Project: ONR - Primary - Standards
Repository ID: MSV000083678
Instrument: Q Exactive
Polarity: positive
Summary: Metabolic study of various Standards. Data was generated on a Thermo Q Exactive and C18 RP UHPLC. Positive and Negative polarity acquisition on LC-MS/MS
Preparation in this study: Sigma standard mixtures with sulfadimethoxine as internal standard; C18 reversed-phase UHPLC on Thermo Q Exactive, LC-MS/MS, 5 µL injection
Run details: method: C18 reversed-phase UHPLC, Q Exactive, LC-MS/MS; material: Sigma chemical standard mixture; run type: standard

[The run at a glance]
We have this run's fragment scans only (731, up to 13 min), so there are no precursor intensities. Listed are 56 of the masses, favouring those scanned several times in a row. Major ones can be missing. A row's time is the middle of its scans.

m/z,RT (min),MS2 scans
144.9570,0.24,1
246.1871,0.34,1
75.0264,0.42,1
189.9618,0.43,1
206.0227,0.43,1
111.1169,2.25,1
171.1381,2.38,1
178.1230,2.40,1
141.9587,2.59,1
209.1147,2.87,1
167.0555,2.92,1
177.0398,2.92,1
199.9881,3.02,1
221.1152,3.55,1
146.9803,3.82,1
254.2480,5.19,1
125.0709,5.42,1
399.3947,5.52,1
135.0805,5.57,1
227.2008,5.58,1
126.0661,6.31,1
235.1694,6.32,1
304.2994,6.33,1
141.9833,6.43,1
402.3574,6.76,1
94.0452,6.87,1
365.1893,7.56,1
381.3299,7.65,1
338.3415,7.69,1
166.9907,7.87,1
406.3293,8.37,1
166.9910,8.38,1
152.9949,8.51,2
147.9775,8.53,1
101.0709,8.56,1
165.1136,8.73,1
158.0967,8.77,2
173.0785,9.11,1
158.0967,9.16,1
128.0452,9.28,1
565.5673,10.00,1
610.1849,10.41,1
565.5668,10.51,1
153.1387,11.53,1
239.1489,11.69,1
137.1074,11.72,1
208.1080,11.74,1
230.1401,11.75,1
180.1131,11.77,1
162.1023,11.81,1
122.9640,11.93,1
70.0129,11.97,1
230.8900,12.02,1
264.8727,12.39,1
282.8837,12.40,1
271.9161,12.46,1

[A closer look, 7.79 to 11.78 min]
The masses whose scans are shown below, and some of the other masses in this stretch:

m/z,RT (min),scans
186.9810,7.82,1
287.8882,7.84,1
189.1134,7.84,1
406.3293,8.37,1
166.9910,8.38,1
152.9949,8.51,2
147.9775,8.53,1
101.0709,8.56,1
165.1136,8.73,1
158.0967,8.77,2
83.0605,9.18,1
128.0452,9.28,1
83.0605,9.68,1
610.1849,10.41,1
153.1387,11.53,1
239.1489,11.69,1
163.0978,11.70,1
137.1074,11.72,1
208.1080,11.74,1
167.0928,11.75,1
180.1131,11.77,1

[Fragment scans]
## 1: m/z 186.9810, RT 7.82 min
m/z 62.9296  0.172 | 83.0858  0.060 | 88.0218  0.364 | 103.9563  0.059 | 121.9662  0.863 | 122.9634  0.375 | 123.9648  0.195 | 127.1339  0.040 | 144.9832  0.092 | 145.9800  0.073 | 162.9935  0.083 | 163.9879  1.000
Reads as inorganic or metal-containing ion. A better scan would help confirm this. Confidence 0.78.

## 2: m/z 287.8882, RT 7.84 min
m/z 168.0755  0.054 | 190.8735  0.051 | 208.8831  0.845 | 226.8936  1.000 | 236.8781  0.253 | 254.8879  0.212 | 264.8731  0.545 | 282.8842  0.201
Reads as inorganic or metal-containing ion. Confidence 0.80.

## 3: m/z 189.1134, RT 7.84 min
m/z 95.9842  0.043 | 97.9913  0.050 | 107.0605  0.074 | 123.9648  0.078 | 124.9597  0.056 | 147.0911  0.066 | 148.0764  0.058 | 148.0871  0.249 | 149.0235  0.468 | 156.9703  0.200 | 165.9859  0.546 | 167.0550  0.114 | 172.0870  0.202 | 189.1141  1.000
The ion is C10H13N4+. A better scan would help confirm this.

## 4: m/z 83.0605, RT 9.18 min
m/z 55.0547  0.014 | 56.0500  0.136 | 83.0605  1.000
Likely formula C4H6N2 ([M+H]+, ion C4H7N2+). Confidence 0.98.
Possible structures for C4H6N2 [M+H]+ (probability):
- Fomepizole, Cc1cn[nH]c1 (21%)
- 1-Methylimidazole, Cn1ccnc1 (15%)
- 2-Methylimidazole, Cc1ncc[nH]1 (10%)
- none of these (54%)
Assigned peaks:
- 56.0500 = C3H6N+ loss of HCN
- 83.0605 = C4H7N2+ (precursor)

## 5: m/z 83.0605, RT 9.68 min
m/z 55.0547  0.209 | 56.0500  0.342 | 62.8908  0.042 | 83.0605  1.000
Likely formula C4H6N2 ([M+H]+, ion C4H7N2+). Confidence 0.97.
Possible structures for C4H6N2 [M+H]+ (probability):
- Fomepizole, Cc1cn[nH]c1 (34%)
- 4-methylimidazole, Cc1cnc[nH]1 (8%)
- 1-Methylimidazole, Cn1ccnc1 (5%)
- none of these (53%)
Assigned peaks:
- 56.0500 = C3H6N+ loss of HCN
- 83.0605 = C4H7N2+ (precursor)

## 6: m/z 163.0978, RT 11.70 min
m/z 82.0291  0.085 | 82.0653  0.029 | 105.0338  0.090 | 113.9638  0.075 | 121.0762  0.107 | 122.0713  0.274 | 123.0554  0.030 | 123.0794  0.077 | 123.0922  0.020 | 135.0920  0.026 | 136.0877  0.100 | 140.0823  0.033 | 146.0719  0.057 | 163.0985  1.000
The ion is C8H11N4+. Confidence 0.99.
Assigned peaks:
- 82.0653 = C5H8N+ loss of C3H3N3
- 121.0762 = C7H9N2+ loss of CH2N2
- 122.0713 = C6H8N3+ loss of C2H3N
- 123.0794 = C6H9N3+•
- 123.0922 = C7H11N2+ loss of CN2
- 136.0877 = C7H10N3+ loss of HCN
- 146.0719 = C8H8N3+ loss of NH3
- 163.0985 = C8H11N4+ (precursor)

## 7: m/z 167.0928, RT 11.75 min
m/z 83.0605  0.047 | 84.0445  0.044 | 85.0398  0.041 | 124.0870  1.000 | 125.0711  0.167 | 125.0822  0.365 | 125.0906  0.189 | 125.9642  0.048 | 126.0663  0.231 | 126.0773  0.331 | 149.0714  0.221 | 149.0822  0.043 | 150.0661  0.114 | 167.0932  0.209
The ion is C7H11N4O+. Confidence 0.93.
Assigned peaks:
- 83.0605 = C4H7N2+ loss of C3H4N2O
- 84.0445 = C4H6NO+ loss of C3H5N3
- 85.0398 = C3H5N2O+ loss of C4H6N2
- 124.0870 = C6H10N3+ loss of HNCO
- 125.0711 = C6H9N2O+ loss of CH2N2
- 125.0822 = C5H9N4+ loss of C2H2O
- 126.0663 = C5H8N3O+ loss of C2H3N
- 149.0822 = C7H9N4+ loss of H2O
- 150.0661 = C7H8N3O+ loss of NH3
- 167.0932 = C7H11N4O+ (precursor)

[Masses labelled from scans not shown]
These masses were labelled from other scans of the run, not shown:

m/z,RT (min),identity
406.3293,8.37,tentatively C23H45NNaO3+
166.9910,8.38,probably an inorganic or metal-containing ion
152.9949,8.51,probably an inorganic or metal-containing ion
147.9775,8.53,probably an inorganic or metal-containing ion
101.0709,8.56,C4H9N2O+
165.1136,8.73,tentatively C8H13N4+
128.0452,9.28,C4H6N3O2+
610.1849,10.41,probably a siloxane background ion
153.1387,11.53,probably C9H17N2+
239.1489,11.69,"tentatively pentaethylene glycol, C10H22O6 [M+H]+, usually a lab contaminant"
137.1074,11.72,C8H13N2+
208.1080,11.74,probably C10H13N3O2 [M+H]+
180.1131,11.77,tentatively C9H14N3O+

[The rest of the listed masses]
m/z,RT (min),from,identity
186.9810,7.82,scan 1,probably an inorganic or metal-containing ion
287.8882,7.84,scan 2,probably an inorganic or metal-containing ion
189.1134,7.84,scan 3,probably C10H13N4+
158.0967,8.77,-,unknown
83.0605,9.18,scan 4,probably C4H6N2 [M+H]+
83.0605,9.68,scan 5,probably C4H6N2 [M+H]+
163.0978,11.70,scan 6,C8H11N4+
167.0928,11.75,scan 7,C7H11N4O+